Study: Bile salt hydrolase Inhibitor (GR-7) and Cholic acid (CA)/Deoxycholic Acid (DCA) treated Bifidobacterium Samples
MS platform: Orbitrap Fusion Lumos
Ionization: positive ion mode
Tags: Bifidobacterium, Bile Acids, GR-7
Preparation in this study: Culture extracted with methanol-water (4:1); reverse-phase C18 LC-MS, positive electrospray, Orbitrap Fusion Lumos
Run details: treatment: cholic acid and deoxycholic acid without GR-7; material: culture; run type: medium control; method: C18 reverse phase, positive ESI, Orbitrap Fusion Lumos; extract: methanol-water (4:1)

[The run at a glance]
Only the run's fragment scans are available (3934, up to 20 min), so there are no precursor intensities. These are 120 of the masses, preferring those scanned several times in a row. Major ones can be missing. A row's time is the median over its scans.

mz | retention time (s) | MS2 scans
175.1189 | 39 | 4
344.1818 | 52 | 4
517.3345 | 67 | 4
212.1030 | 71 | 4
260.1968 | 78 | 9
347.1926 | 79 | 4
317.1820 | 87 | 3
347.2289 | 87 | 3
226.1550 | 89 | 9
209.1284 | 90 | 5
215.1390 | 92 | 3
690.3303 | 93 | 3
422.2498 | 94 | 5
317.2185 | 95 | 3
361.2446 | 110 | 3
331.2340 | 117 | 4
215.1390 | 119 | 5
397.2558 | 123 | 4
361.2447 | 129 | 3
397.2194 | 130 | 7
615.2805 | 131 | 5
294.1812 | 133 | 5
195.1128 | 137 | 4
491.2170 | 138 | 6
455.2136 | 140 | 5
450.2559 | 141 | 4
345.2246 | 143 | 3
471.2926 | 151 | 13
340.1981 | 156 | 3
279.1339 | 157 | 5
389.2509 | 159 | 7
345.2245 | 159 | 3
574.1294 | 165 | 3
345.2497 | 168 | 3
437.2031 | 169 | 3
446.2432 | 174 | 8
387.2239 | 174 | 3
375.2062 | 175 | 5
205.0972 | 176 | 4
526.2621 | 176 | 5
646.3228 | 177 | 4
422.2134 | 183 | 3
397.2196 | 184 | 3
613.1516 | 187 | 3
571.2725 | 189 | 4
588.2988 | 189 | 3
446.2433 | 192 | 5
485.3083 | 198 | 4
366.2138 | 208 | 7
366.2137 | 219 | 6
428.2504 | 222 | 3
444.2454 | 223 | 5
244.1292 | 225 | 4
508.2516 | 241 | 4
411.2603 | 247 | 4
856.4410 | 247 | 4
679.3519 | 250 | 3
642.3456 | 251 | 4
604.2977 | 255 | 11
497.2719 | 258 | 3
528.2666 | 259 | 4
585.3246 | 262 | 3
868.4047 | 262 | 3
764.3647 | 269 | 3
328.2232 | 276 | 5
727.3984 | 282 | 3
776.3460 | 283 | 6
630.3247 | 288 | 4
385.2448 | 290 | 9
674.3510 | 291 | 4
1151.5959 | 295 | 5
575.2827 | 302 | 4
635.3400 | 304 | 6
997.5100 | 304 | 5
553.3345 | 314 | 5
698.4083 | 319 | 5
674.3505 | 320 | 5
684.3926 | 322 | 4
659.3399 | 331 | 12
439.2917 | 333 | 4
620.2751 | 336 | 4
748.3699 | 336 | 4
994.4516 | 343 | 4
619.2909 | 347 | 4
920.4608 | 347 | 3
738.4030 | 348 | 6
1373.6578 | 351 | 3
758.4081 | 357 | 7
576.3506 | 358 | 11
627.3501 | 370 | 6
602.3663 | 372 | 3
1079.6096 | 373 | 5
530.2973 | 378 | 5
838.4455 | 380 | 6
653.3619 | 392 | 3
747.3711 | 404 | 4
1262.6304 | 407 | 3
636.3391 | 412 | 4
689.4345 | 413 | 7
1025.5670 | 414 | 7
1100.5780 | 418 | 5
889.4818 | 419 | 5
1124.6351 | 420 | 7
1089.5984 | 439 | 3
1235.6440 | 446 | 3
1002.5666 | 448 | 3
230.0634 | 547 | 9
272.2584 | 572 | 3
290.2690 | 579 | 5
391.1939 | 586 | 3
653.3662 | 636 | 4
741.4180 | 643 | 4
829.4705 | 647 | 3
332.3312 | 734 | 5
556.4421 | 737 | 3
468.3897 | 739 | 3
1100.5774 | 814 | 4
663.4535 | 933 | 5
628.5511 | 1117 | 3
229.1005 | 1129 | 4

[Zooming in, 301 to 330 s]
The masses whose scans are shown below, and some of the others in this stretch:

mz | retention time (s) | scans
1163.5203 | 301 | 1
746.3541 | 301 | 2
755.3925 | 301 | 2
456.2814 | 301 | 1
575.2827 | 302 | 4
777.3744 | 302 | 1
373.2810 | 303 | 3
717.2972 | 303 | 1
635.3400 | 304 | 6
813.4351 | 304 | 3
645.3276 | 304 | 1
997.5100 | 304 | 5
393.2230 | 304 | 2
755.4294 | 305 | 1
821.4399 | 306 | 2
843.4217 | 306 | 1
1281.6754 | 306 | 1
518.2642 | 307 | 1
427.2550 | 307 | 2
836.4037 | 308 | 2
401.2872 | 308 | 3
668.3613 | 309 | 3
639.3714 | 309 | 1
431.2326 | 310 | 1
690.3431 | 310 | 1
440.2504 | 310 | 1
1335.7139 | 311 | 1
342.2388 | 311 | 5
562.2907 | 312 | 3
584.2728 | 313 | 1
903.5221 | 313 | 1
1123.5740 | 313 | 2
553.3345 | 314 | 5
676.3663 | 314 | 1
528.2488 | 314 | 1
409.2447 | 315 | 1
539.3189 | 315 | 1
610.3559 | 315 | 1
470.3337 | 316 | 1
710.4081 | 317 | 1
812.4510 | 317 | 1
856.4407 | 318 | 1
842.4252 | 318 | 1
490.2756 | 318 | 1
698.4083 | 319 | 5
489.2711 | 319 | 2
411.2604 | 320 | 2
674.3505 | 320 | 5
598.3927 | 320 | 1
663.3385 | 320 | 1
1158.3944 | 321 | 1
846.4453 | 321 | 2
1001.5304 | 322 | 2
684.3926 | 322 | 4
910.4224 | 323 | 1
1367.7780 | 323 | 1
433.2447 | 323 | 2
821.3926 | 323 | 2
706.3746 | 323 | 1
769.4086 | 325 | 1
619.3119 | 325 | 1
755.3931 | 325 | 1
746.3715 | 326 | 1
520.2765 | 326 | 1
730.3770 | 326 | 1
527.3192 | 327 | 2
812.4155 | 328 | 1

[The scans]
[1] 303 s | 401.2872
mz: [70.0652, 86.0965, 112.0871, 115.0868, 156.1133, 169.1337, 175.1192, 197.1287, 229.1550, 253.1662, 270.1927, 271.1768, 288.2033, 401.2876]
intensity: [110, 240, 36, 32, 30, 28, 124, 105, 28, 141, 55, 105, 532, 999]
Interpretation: Tentatively Ile-Arg-Leu, CCC(C)C(N)C(=O)NC(CCCN=C(N)N)C(=O)NC(CC(C)C)C(=O)O or a related isomer (C18H36N6O4, [M+H]+). Confidence 0.52.
Annotated peaks:
- 401.2876 = precursor
- 288.2033 = C12H26N5O3+ (C6H11NO lost)
- 271.1768 = C12H23N4O3+ (C6H14N2O lost)
- 270.1927 = C12H24N5O2+ (C6H13NO2 lost)
- 253.1662 = C12H21N4O2+ (C6H16N2O2 lost)
- 229.1550 = C11H21N2O3+ (C7H16N4O lost)
- 197.1287 = C10H17N2O2+
- 175.1192 = C6H15N4O2+
- 169.1337 = C9H17N2O+
- 156.1133 = C7H14N3O+
- 115.0868 = C5H11N2O+
- 112.0871 = C5H10N3+
- 86.0965 = C5H12N+
- 70.0652 = C4H8N+

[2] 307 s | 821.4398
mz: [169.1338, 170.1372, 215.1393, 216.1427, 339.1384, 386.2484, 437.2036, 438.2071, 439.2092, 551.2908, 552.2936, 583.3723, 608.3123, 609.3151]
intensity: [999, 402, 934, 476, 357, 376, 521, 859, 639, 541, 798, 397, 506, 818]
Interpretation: Likely formula C38H60N8O12 ([M+H]+, ion C38H61N8O12+). Confidence 0.70.
Annotated peaks:
- 608.3123 = C25H46N5O12+
- 339.1384 = C24H19O2+
- 215.1393 = C10H19N2O3+
- 169.1338 = C9H17N2O+
Ranked candidates for C38H60N8O12 [M+H]+:
- CC(C)CC(NC(=O)C(NC(=O)C1CCCN1C(=O)C(CCC(=O)O)NC(=O)C1CCC(=O)N1)C(C)C)C(=O)NCC(=O)N1CCCC1C(=O)NC(C(=O)O)C(C)C (in silico) (0.13)
- something else (0.87)

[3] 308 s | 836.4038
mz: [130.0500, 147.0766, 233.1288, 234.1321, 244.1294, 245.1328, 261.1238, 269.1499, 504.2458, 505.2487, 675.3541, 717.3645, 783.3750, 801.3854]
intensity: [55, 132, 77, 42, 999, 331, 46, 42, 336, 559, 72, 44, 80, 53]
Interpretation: By mass alone: 147.0766 C5H11N2O3+, 130.0500 C5H8NO3+.

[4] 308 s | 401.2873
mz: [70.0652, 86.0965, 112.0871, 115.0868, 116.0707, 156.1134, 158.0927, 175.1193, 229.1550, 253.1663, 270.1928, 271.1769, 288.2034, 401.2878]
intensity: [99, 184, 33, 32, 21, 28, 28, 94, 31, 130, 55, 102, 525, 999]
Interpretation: Tentatively Ile-Arg-Leu, CCC(C)C(N)C(=O)NC(CCCN=C(N)N)C(=O)NC(CC(C)C)C(=O)O or a related isomer (C18H36N6O4, [M+H]+). Confidence 0.53.
Annotated peaks:
- 401.2878 = precursor
- 288.2034 = C12H26N5O3+ (C6H11NO lost)
- 271.1769 = C12H23N4O3+ (C6H14N2O lost)
- 270.1928 = C12H24N5O2+ (C6H13NO2 lost)
- 253.1663 = C12H21N4O2+ (C6H16N2O2 lost)
- 229.1550 = C11H21N2O3+ (C7H16N4O lost)
- 175.1193 = C6H15N4O2+
- 158.0927 = C6H12N3O2+
- 156.1134 = C7H14N3O+
- 115.0868 = C5H11N2O+
- 112.0871 = C5H10N3+
- 86.0965 = C5H12N+
- 70.0652 = C4H8N+

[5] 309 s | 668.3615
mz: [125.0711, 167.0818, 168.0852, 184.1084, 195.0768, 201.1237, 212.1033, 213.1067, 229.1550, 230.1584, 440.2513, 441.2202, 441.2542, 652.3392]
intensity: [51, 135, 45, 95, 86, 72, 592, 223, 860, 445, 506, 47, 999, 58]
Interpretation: Likely formula C30H49N7O10 ([M+H]+, ion C30H50N7O10+). Confidence 0.98.
Annotated peaks:
- 229.1550 = C11H21N2O3+
- 212.1033 = C9H14N3O3+
- 201.1237 = C9H17N2O3+
- 195.0768 = C9H11N2O3+
- 184.1084 = C8H14N3O2+
- 167.0818 = C8H11N2O2+
- 125.0711 = C6H9N2O+

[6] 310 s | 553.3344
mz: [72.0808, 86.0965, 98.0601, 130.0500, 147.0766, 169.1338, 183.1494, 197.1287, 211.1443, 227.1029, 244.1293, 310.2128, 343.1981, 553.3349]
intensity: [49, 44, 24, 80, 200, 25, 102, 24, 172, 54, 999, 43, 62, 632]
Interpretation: Tentatively CC(C)CC(N)C(=O)N1CCCC1C(=O)NC(C(=O)N1CCCC1C(=O)NC(CCC(N)=O)C(=O)O)C(C)C or a related isomer (C26H44N6O7, [M+H]+). Confidence 0.53.
Annotated peaks:
- 553.3349 = precursor
- 343.1981 = C15H27N4O5+
- 310.2128 = C16H28N3O3+
- 244.1293 = C10H18N3O4+
- 211.1443 = C11H19N2O2+
- 183.1494 = C10H19N2O+
- 147.0766 = C5H11N2O3+
- 130.0500 = C5H8NO3+
- 86.0965 = C5H12N+
- 72.0808 = C4H10N+

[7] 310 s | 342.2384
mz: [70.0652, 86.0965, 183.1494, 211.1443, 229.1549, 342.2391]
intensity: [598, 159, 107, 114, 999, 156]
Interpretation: [M+H]+, C17H31N3O4, CCC(C)C(N)C(=O)N1CCCC1C(=O)NC(C(=O)O)C(C)CC, diprotin A [level 2] A positional isomer or stereoisomer could give the same spectrum.
Annotated peaks:
- 342.2391 = precursor
- 229.1549 = C11H21N2O3+ (C6H11NO lost)
- 211.1443 = C11H19N2O2+ (C6H13NO2 lost)
- 183.1494 = C10H19N2O+ (C7H13NO3 lost)
- 86.0965 = C5H12N+
- 70.0652 = C4H8N+

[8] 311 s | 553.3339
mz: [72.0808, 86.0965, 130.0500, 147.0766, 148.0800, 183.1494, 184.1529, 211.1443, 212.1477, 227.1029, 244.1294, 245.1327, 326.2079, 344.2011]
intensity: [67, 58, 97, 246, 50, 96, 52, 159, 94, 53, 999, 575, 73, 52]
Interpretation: Tentatively CC(C)CC(N)C(=O)N1CCCC1C(=O)NC(C(=O)N1CCCC1C(=O)NC(CCC(N)=O)C(=O)O)C(C)C or a related isomer (C26H44N6O7, [M+H]+). Confidence 0.52.
Annotated peaks:
- 326.2079 = C16H28N3O4+
- 245.1327 = C19H17+
- 244.1294 = C10H18N3O4+
- 211.1443 = C11H19N2O2+
- 183.1494 = C10H19N2O+
- 147.0766 = C5H11N2O3+
- 130.0500 = C5H8NO3+
- 86.0965 = C5H12N+
- 72.0808 = C4H10N+

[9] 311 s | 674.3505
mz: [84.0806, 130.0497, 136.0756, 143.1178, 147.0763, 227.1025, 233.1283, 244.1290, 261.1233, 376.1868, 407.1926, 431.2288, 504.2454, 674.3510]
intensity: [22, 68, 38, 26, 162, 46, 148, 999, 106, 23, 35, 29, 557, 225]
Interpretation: Tentatively CC(N)C(=O)NC(C(=O)N1CCCC1C(=O)NC(Cc1ccc(O)cc1)C(=O)N1CCCC1C(=O)NC(CCC(N)=O)C(=O)O)C(C)C or a related isomer (C32H47N7O9, [M+H]+). Confidence 0.52.
Annotated peaks:
- 674.3510 = precursor
- 504.2454 = C24H34N5O7+ (C8H14N2O2 lost)
- 261.1233 = C14H17N2O3+
- 244.1290 = C10H18N3O4+
- 233.1283 = C13H17N2O2+
- 227.1025 = C10H15N2O4+
- 147.0763 = C5H11N2O3+
- 130.0497 = C5H8NO3+

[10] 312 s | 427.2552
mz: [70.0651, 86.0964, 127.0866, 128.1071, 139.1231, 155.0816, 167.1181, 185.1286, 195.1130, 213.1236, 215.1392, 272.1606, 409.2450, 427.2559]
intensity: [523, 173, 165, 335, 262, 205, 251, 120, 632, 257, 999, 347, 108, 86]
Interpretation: Likely formula C20H34N4O6 ([M+H]+, ion C20H35N4O6+). Confidence 0.88.
Annotated peaks:
- 427.2559 = precursor
- 409.2450 = C20H33N4O5+ (H2O lost)
- 272.1606 = C12H22N3O4+ (C8H13NO2 lost)
- 215.1392 = C10H19N2O3+
- 213.1236 = C10H17N2O3+
- 195.1130 = C10H15N2O2+
- 185.1286 = C9H17N2O2+
- 167.1181 = C9H15N2O+
- 155.0816 = C7H11N2O2+
- 139.1231 = C8H15N2+
- 128.1071 = C7H14NO+
- 127.0866 = C6H11N2O+
- 86.0964 = C5H12N+
- 70.0651 = C4H8N+
Ranked candidates for C20H34N4O6 [M+H]+:
- CC(=O)NC(CC(C)C)C(=O)NCC(=O)N1CCCC1C(=O)NC(C(=O)O)C(C)C (in silico) (0.12)
- something else (0.88)

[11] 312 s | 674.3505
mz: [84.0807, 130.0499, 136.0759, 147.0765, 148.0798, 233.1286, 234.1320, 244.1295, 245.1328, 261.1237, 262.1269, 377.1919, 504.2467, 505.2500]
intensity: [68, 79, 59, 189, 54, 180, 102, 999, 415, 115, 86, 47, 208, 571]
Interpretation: Tentatively CC(N)C(=O)NC(C(=O)N1CCCC1C(=O)NC(Cc1ccc(O)cc1)C(=O)N1CCCC1C(=O)NC(CCC(N)=O)C(=O)O)C(C)C or a related isomer (C32H47N7O9, [M+H]+). Confidence 0.51.
Annotated peaks:
- 505.2500 = C19H35N7O9+•
- 504.2467 = C26H36N2O8+•
- 261.1237 = C14H17N2O3+
- 233.1286 = C13H17N2O2+
- 147.0765 = C5H11N2O3+
- 136.0759 = C8H10NO+
- 130.0499 = C5H8NO3+
- 84.0807 = C5H10N+
Ranked candidates for C32H47N7O9 [M+H]+:
- CC(N)C(=O)NC(C(=O)N1CCCC1C(=O)NC(Cc1ccc(O)cc1)C(=O)N1CCCC1C(=O)NC(CCC(N)=O)C(=O)O)C(C)C (0.35)
- something else (0.65)

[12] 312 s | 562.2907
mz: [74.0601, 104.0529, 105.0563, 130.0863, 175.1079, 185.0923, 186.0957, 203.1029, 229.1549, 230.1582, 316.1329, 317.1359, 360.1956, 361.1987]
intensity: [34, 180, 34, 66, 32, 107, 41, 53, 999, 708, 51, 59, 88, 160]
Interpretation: Likely formula C24H43N5O8S ([M+H]+, ion C24H44N5O8S+). Confidence 0.89.
Annotated peaks:
- 360.1956 = C16H30N3O4S+
- 316.1329 = C13H22N3O4S+
- 229.1549 = C11H21N2O3+
- 203.1029 = C8H15N2O4+
- 185.0923 = C8H13N2O3+
- 130.0863 = C6H12NO2+
- 104.0529 = C4H10NS+

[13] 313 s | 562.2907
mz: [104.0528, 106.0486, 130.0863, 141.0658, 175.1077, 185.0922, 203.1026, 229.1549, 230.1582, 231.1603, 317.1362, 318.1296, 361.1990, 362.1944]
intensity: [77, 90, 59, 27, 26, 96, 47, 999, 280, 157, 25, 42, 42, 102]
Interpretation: Likely formula C24H43N5O8S ([M+H]+, ion C24H44N5O8S+). Confidence 0.89.
Annotated peaks:
- 318.1296 = C12H20N3O7+
- 229.1549 = C11H21N2O3+
- 203.1026 = C8H15N2O4+
- 185.0922 = C8H13N2O3+
- 130.0863 = C6H12NO2+
- 104.0528 = C4H10NS+

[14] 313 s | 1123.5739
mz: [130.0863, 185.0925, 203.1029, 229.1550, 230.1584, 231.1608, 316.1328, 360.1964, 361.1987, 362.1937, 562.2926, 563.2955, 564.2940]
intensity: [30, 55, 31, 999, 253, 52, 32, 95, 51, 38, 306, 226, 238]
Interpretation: Tentative composition C48H87N10O16S2+. A better scan would help confirm this.

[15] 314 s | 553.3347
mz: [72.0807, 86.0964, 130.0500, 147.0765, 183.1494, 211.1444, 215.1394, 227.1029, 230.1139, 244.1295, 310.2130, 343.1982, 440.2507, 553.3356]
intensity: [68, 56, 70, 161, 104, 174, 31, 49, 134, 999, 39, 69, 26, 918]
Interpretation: Tentatively CC(C)CC(N)C(=O)N1CCCC1C(=O)NC(C(=O)N1CCCC1C(=O)NC(CCC(N)=O)C(=O)O)C(C)C or a related isomer (C26H44N6O7, [M+H]+). Confidence 0.52.
Annotated peaks:
- 553.3356 = precursor
- 343.1982 = C15H27N4O5+
- 244.1295 = C10H18N3O4+
- 230.1139 = C9H16N3O4+
- 211.1444 = C11H19N2O2+
- 183.1494 = C10H19N2O+
- 147.0765 = C5H11N2O3+
- 130.0500 = C5H8NO3+
- 86.0964 = C5H12N+
- 72.0807 = C4H10N+

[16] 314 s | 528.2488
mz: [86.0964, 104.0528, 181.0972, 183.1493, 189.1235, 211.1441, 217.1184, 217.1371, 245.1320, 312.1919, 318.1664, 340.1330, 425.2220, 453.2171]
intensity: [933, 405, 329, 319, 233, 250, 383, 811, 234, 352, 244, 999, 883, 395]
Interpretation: Neutral losses: C2H5NO2 to 453.2171. By mass alone: 86.0964 C5H12N+.

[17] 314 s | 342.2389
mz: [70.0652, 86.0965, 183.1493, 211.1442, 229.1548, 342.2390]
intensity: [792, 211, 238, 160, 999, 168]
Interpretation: diprotin A, C17H31N3O4, [M+H]+, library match (level 2). SMILES CCC(C)C(N)C(=O)N1CCCC1C(=O)NC(C(=O)O)C(C)CC Isomers are not excluded.
Annotated peaks:
- 342.2390 = precursor
- 229.1548 = C11H21N2O3+ (C6H11NO lost)
- 211.1442 = C11H19N2O2+ (C6H13NO2 lost)
- 183.1493 = C10H19N2O+ (C7H13NO3 lost)
- 86.0965 = C5H12N+
- 70.0652 = C4H8N+

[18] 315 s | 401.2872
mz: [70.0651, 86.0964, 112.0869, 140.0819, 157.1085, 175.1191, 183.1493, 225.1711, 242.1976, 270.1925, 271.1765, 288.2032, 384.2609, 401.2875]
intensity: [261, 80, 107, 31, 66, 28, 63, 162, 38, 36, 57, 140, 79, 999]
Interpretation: Tentatively Arg-Ile-Ile, CCC(C)C(NC(=O)C(NC(=O)C(N)CCCN=C(N)N)C(C)CC)C(=O)O or a related isomer (C18H36N6O4, [M+H]+). Confidence 0.52.
Annotated peaks:
- 401.2875 = precursor
- 384.2609 = C18H34N5O4+ (NH3 lost)
- 288.2032 = C12H26N5O3+ (C6H11NO lost)
- 271.1765 = C12H23N4O3+ (C6H14N2O lost)
- 270.1925 = C12H24N5O2+ (C6H13NO2 lost)
- 242.1976 = C11H24N5O+ (C7H13NO3 lost)
- 225.1711 = C11H21N4O+ (C7H16N2O3 lost)
- 183.1493 = C10H19N2O+
- 175.1191 = C6H15N4O2+
- 157.1085 = C6H13N4O+
- 140.0819 = C6H10N3O+
- 112.0869 = C5H10N3+
- 86.0964 = C5H12N+
- 70.0651 = C4H8N+
Ranked candidates for C18H36N6O4 [M+H]+:
- Arg-Ile-Ile, CCC(C)C(NC(=O)C(NC(=O)C(N)CCCN=C(N)N)C(C)CC)C(=O)O (0.10)
- Arg-Leu-Leu, CC(C)CC(NC(=O)C(CC(C)C)NC(=O)C(N)CCCN=C(N)N)C(=O)O (0.05)
- Arg-Leu-Ile, CCC(C)C(NC(=O)C(CC(C)C)NC(=O)C(N)CCCN=C(N)N)C(=O)O (0.04)
- something else (0.81)

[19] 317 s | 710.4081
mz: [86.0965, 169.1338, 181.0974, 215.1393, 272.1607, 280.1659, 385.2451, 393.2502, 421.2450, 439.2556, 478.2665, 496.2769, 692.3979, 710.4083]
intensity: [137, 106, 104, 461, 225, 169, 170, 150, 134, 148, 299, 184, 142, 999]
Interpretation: Tentatively CC(C)CC(NC(=O)C(NC(=O)C1CCCN1C(=O)C(N)CCC(=O)O)C(C)C)C(=O)NCC(=O)N1CCCC1C(=O)NC(C(=O)O)C(C)C or a related isomer (C33H55N7O10, [M+H]+). Confidence 0.64. Class: Polypeptides.
Annotated peaks:
- 710.4083 = precursor
- 692.3979 = C33H54N7O9+ (H2O lost)
- 496.2769 = C23H38N5O7+
- 478.2665 = C23H36N5O6+
- 439.2556 = C21H35N4O6+
- 421.2450 = C21H33N4O5+
- 393.2502 = C20H33N4O4+
- 385.2451 = C18H33N4O5+
- 280.1659 = C14H22N3O3+
- 215.1393 = C10H19N2O3+
- 181.0974 = C9H13N2O2+
- 169.1338 = C9H17N2O+
- 86.0965 = C5H12N+

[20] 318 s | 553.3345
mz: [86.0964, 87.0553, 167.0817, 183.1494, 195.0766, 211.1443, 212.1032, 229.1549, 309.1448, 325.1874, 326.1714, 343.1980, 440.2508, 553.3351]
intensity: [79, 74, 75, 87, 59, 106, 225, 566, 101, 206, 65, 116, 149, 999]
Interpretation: Likely formula C26H44N6O7 ([M+H]+, ion C26H45N6O7+). Confidence 0.98.
Annotated peaks:
- 553.3351 = precursor
- 440.2508 = C20H34N5O6+ (C6H11NO lost)
- 343.1980 = C15H27N4O5+
- 326.1714 = C15H24N3O5+
- 325.1874 = C15H25N4O4+
- 309.1448 = C15H21N2O5+
- 229.1549 = C11H21N2O3+
- 212.1032 = C9H14N3O3+
- 211.1443 = C11H19N2O2+
- 195.0766 = C9H11N2O3+
- 183.1494 = C10H19N2O+
- 167.0817 = C8H11N2O2+
- 87.0553 = C3H7N2O+
- 86.0964 = C5H12N+

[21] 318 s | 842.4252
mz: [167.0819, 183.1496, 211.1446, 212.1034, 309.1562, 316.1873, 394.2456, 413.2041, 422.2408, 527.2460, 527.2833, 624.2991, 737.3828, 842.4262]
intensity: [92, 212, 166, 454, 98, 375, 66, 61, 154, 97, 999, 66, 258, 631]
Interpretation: Tentative composition C36H60N9O14+. Confidence 0.84.
Annotated peaks:
- 842.4262 = precursor
- 737.3828 = C33H53N8O11+ (C3H7NO3 lost)
- 624.2991 = C27H42N7O10+
- 527.2460 = C22H35N6O9+
- 212.1034 = C9H14N3O3+
- 211.1446 = C11H19N2O2+
- 183.1496 = C10H19N2O+
- 167.0819 = C8H11N2O2+

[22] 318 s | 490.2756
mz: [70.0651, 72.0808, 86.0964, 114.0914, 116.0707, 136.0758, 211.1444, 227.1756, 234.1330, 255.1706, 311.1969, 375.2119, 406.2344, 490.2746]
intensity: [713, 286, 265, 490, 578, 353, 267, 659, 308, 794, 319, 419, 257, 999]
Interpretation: Likely formula C22H39N3O9 ([M+H]+, ion C22H40N3O9+). Confidence 0.87.
Annotated peaks:
- 490.2746 = precursor
- 406.2344 = C21H32N3O5+
- 375.2119 = C17H31N2O7+ (C5H9NO2 lost)
- 311.1969 = C16H27N2O4+ (C6H13NO5 lost)
- 255.1706 = C13H23N2O3+
- 234.1330 = C10H20NO5+
- 227.1756 = C12H23N2O2+
- 211.1444 = C11H19N2O2+
- 136.0758 = C8H10NO+
- 116.0707 = C5H10NO2+
- 114.0914 = C6H12NO+
- 86.0964 = C5H12N+
- 72.0808 = C4H10N+
- 70.0651 = C4H8N+

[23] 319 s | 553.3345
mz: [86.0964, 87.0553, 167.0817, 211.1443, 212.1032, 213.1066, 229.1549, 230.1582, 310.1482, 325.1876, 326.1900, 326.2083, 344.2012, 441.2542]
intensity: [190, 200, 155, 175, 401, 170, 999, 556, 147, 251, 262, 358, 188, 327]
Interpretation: Likely formula C26H44N6O7 ([M+H]+, ion C26H45N6O7+). Confidence 0.99.
Annotated peaks:
- 326.2083 = C18H30O5+•
- 325.1876 = C15H25N4O4+
- 229.1549 = C11H21N2O3+
- 212.1032 = C9H14N3O3+
- 211.1443 = C11H19N2O2+
- 167.0817 = C8H11N2O2+
- 87.0553 = C3H7N2O+
- 86.0964 = C5H12N+

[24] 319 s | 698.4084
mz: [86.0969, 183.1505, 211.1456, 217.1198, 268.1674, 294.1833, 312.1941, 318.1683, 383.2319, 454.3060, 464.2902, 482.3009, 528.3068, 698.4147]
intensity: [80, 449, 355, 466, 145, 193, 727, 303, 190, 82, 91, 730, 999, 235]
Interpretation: Likely formula C32H55N7O10 ([M+H]+, ion C32H56N7O10+). Confidence 0.97. Class: Polypeptides.
Annotated peaks:
- 698.4147 = precursor
- 528.3068 = C29H42N3O6+
- 454.3060 = C27H40N3O3+
- 383.2319 = C23H31N2O3+
- 318.1683 = C16H22N4O3+•
- 312.1941 = C18H24N4O+•
- 217.1198 = C10H13N6+
- 86.0969 = C5H12N+

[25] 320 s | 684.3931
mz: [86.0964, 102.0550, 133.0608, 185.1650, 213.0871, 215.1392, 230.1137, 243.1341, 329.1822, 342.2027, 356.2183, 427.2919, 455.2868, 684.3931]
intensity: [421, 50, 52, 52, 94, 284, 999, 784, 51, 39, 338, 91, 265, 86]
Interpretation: Likely formula C31H53N7O10 ([M+H]+, ion C31H54N7O10+). Confidence 0.97. Class: Carboxylic acids and derivatives.
Annotated peaks:
- 684.3931 = precursor
- 455.2868 = C22H39N4O6+
- 427.2919 = C21H39N4O5+
- 329.1822 = C14H25N4O5+
- 243.1341 = C11H19N2O4+
- 230.1137 = C9H16N3O4+
- 215.1392 = C10H19N2O3+
- 213.0871 = C9H13N2O4+
- 185.1650 = C10H21N2O+
- 133.0608 = C4H9N2O3+
- 102.0550 = C4H8NO2+
- 86.0964 = C5H12N+

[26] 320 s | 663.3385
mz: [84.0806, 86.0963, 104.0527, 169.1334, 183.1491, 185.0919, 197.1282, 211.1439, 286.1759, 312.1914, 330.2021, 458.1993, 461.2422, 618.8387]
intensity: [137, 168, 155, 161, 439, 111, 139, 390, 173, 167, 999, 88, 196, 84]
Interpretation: By mass alone: 169.1334 C9H17N2O+, 86.0963 C5H12N+, 84.0806 C5H10N+. Ranked ion formulas (unconfirmed): C36H47N4O8+ 0.23.

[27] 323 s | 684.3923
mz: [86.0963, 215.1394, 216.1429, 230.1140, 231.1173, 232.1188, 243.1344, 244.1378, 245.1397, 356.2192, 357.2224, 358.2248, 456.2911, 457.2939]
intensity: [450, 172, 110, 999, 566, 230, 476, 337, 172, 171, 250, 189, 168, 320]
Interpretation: Likely formula C31H53N7O10 ([M+H]+, ion C31H54N7O10+). Confidence 0.98.
Annotated peaks:
- 456.2911 = C19H42N3O9+
- 358.2248 = C21H30N2O3+•
- 357.2224 = C14H33N2O8+
- 356.2192 = C18H26N7O+
- 245.1397 = C13H17N4O+
- 231.1173 = C18H15+
- 215.1394 = C10H19N2O3+
- 86.0963 = C5H12N+

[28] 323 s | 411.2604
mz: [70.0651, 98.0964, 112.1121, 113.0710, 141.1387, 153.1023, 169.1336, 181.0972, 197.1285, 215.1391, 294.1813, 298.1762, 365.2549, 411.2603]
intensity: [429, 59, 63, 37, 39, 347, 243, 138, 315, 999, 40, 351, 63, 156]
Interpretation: Likely formula C20H34N4O5 ([M+H]+, ion C20H35N4O5+). Confidence 0.98.
Annotated peaks:
- 411.2603 = precursor
- 365.2549 = C19H33N4O3+ (CH2O2 lost)
- 298.1762 = C14H24N3O4+ (C6H11NO lost)
- 294.1813 = C15H24N3O3+ (C5H11NO2 lost)
- 215.1391 = C10H19N2O3+ (C10H16N2O2 lost)
- 197.1285 = C10H17N2O2+
- 181.0972 = C9H13N2O2+
- 169.1336 = C9H17N2O+
- 153.1023 = C8H13N2O+
- 112.1121 = C7H14N+
- 98.0964 = C6H12N+
- 70.0651 = C4H8N+

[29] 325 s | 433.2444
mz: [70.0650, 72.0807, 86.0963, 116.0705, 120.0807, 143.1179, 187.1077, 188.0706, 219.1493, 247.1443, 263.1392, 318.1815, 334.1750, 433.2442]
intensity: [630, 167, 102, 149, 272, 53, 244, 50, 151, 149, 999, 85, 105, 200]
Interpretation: Likely formula C22H32N4O5 ([M+H]+, ion C22H33N4O5+). Confidence 1.00.
Annotated peaks:
- 433.2442 = precursor
- 334.1750 = C17H24N3O4+ (C5H9NO lost)
- 318.1815 = C17H24N3O3+ (C5H9NO2 lost)
- 263.1392 = C14H19N2O3+ (C8H14N2O2 lost)
- 247.1443 = C14H19N2O2+ (C8H14N2O3 lost)
- 219.1493 = C13H19N2O+
- 188.0706 = C11H10NO2+
- 187.1077 = C8H15N2O3+
- 143.1179 = C7H15N2O+
- 120.0807 = C8H10N+
- 116.0705 = C5H10NO2+
- 86.0963 = C5H12N+
- 72.0807 = C4H10N+
- 70.0650 = C4H8N+

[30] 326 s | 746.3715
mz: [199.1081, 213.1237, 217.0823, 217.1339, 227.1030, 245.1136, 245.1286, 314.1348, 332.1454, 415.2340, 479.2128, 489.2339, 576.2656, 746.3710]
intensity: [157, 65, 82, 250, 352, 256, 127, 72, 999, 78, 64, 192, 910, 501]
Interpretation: Ranked ion formulas (unconfirmed): C34H56N3O15+ 0.23.

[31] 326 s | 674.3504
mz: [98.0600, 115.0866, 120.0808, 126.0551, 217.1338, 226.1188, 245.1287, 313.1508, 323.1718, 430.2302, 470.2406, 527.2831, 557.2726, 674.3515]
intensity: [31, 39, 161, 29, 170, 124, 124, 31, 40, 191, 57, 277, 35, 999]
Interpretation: Likely CC(C)C(NC(=O)C(CO)NC(=O)C(CCC(N)=O)NC(=O)C1CCCN1C(=O)C1CCCN1C(=O)C(N)Cc1ccccc1)C(=O)O or a close isomer (C32H47N7O9, [M+H]+). Confidence 0.75.
Annotated peaks:
- 674.3515 = precursor
- 527.2831 = C23H39N6O8+ (C9H9NO lost)
- 430.2302 = C18H32N5O7+
- 323.1718 = C15H23N4O4+
- 313.1508 = C13H21N4O5+
- 245.1287 = C14H17N2O2+
- 226.1188 = C10H16N3O3+
- 217.1338 = C13H17N2O+
- 126.0551 = C6H8NO2+
- 120.0808 = C8H10N+
- 115.0866 = C5H11N2O+
- 98.0600 = C5H8NO+

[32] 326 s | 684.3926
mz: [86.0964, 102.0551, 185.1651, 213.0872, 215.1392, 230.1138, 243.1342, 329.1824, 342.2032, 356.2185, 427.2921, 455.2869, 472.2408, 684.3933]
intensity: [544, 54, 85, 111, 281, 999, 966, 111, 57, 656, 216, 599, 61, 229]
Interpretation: Likely formula C31H53N7O10 ([M+H]+, ion C31H54N7O10+). Confidence 0.98. Class: Carboxylic acids and derivatives.
Annotated peaks:
- 684.3933 = precursor
- 472.2408 = C20H34N5O8+
- 455.2869 = C22H39N4O6+
- 427.2921 = C21H39N4O5+
- 342.2032 = C17H24N7O+
- 329.1824 = C14H25N4O5+
- 215.1392 = C10H19N2O3+
- 185.1651 = C10H21N2O+
- 102.0551 = C4H8NO2+
- 86.0964 = C5H12N+

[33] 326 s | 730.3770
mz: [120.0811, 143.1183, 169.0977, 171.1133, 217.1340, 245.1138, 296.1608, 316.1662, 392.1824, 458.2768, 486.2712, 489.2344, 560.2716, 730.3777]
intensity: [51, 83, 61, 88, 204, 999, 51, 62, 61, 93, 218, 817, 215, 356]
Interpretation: Likely formula C35H51N7O10 ([M+H]+, ion C35H52N7O10+). Confidence 0.72.
Annotated peaks:
- 730.3777 = precursor
- 560.2716 = C27H38N5O8+ (C8H14N2O2 lost)
- 489.2344 = C24H33N4O7+
- 486.2712 = C25H36N5O5+
- 458.2768 = C24H36N5O4+
- 316.1662 = C17H22N3O3+
- 217.1340 = C13H17N2O+
- 171.1133 = C8H15N2O2+
- 169.0977 = C8H13N2O2+
- 143.1183 = C7H15N2O+
- 120.0811 = C8H10N+

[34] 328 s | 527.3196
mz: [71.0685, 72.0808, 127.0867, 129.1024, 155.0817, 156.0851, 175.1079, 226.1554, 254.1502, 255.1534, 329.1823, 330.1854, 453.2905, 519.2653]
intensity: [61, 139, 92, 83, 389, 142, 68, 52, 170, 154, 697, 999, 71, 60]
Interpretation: Likely formula C24H42N6O7 ([M+H]+, ion C24H43N6O7+). Confidence 0.95.
Annotated peaks:
- 329.1823 = C14H25N4O5+ (C10H18N2O2 lost)
- 254.1502 = C12H20N3O3+
- 226.1554 = C11H20N3O2+
- 175.1079 = C7H15N2O3+
- 155.0817 = C7H11N2O2+
- 129.1024 = C6H13N2O+
- 127.0867 = C6H11N2O+
- 72.0808 = C4H10N+
Ranked candidates for C24H42N6O7 [M+H]+:
- CC(C)C(N)C(=O)NC(C(=O)N1CCCC1C(=O)NCC(=O)NC(C(=O)NCC(=O)O)C(C)C)C(C)C (in silico) (0.22)
- something else (0.78)

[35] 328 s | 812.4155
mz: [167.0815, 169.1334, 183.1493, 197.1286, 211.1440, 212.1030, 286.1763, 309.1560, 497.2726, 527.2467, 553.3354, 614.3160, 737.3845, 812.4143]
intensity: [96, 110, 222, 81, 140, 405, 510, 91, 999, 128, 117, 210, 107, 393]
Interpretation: Likely formula C35H57N9O13 ([M+H]+, ion C35H58N9O13+). Confidence 0.79.
Annotated peaks:
- 812.4143 = precursor
- 527.2467 = C22H35N6O9+
- 286.1763 = C13H24N3O4+
- 212.1030 = C9H14N3O3+
- 211.1440 = C11H19N2O2+
- 197.1286 = C10H17N2O2+
- 183.1493 = C10H19N2O+
- 169.1334 = C9H17N2O+
- 167.0815 = C8H11N2O2+

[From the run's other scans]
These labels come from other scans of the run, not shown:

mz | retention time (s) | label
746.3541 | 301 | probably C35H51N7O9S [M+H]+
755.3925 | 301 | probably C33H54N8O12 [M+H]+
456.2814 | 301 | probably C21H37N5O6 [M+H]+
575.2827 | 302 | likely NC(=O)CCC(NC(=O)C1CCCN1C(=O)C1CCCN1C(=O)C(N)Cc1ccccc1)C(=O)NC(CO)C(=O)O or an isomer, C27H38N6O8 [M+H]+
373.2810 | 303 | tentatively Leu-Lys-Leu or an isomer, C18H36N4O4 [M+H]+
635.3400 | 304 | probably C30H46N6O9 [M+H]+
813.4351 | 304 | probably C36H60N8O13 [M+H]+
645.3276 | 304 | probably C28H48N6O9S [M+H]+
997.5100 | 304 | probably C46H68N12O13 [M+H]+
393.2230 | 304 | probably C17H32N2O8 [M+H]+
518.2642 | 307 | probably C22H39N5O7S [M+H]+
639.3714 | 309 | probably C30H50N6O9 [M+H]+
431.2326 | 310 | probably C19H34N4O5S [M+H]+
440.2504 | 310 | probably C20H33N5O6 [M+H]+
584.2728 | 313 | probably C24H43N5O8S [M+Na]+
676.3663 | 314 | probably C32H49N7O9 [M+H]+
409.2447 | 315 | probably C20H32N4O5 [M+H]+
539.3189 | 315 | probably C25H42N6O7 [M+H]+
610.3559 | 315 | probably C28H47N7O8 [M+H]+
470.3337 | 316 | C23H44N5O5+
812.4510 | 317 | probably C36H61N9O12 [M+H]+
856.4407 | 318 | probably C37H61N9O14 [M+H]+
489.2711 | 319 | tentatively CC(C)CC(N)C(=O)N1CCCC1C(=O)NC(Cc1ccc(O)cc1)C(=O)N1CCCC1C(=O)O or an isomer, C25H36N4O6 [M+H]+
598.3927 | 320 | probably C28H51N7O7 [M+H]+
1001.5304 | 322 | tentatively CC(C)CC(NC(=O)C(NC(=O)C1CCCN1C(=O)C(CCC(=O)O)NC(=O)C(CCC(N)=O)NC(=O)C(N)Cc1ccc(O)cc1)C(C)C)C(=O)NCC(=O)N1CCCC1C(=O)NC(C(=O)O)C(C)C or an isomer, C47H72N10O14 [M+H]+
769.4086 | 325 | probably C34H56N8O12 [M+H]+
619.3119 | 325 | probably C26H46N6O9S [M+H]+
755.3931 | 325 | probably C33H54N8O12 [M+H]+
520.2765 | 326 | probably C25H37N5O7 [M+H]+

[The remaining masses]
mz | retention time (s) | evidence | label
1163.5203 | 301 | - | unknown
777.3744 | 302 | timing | probably [M+Na]+ of the molecule that gives 755.3925 (C33H54N8O12)
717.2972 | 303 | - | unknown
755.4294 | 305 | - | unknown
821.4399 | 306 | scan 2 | probably C38H60N8O12 [M+H]+
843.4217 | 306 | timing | probably [M+Na]+ of the molecule that gives 821.4399 (C38H60N8O12)
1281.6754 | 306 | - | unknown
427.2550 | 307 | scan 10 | probably C20H34N4O6 [M+H]+
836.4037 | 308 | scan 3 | unknown
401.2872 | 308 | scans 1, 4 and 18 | tentatively Ile-Arg-Leu or an isomer, C18H36N6O4 [M+H]+
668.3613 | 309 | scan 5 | probably C30H49N7O10 [M+H]+
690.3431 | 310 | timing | probably [M+Na]+ of the molecule that gives 668.3613 (C30H49N7O10)
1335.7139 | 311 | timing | probably [2M+H]+ of the molecule that gives 668.3613 (C30H49N7O10)
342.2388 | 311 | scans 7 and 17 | putatively diprotin A or an isomer, C17H31N3O4 [M+H]+
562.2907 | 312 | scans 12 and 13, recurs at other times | probably C24H43N5O8S [M+H]+ (perhaps background, or a peak's tail)
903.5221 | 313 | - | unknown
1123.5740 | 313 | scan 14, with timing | probably [2M+H]+ of the molecule that gives 584.2728 (C24H43N5O8S)
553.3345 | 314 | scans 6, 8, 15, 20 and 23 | tentatively CC(C)CC(N)C(=O)N1CCCC1C(=O)NC(C(=O)N1CCCC1C(=O)NC(CCC(N)=O)C(=O)O)C(C)C or an isomer, C26H44N6O7 [M+H]+
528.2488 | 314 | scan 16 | unknown
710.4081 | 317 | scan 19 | tentatively CC(C)CC(NC(=O)C(NC(=O)C1CCCN1C(=O)C(N)CCC(=O)O)C(C)C)C(=O)NCC(=O)N1CCCC1C(=O)NC(C(=O)O)C(C)C or an isomer, C33H55N7O10 [M+H]+
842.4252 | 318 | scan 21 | tentatively C36H60N9O14+
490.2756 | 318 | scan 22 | probably C22H39N3O9 [M+H]+
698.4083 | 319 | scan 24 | probably C32H55N7O10 [M+H]+
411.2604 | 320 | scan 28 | probably C20H34N4O5 [M+H]+
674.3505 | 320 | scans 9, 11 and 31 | likely CC(C)C(NC(=O)C(CO)NC(=O)C(CCC(N)=O)NC(=O)C1CCCN1C(=O)C1CCCN1C(=O)C(N)Cc1ccccc1)C(=O)O or an isomer, C32H47N7O9 [M+H]+
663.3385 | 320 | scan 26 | unknown
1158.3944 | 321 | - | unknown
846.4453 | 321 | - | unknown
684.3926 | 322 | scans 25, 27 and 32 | probably C31H53N7O10 [M+H]+
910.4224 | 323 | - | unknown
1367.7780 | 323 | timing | probably [2M+H]+ of the molecule that gives 684.3926 (C31H53N7O10)
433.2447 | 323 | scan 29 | probably C22H32N4O5 [M+H]+
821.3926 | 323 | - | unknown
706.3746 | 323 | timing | probably [M+Na]+ of the molecule that gives 684.3926 (C31H53N7O10)
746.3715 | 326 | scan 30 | unknown
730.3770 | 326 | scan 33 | probably C35H51N7O10 [M+H]+
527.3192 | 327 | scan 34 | probably C24H42N6O7 [M+H]+
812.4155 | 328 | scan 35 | probably C35H57N9O13 [M+H]+

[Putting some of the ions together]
- At 301 s, 2 masses probably come from one molecule, C33H54N8O12: 755.3925 [M+H]+ and 777.3744 [M+Na]+.
- At 306 s, 2 masses probably come from one molecule, C38H60N8O12: 821.4399 [M+H]+ and 843.4217 [M+Na]+.
- At 309 s, 3 masses probably come from one molecule, C30H49N7O10: 668.3613 [M+H]+, 690.3431 [M+Na]+ and 1335.7139 [2M+H]+.
- At 313 s, 2 masses probably come from one molecule, C24H43N5O8S: 584.2728 [M+Na]+ and 1123.5740 [2M+H]+.
- At 322 s, 3 masses probably come from one molecule, C31H53N7O10: 684.3926 [M+H]+, 706.3746 [M+Na]+ and 1367.7780 [2M+H]+.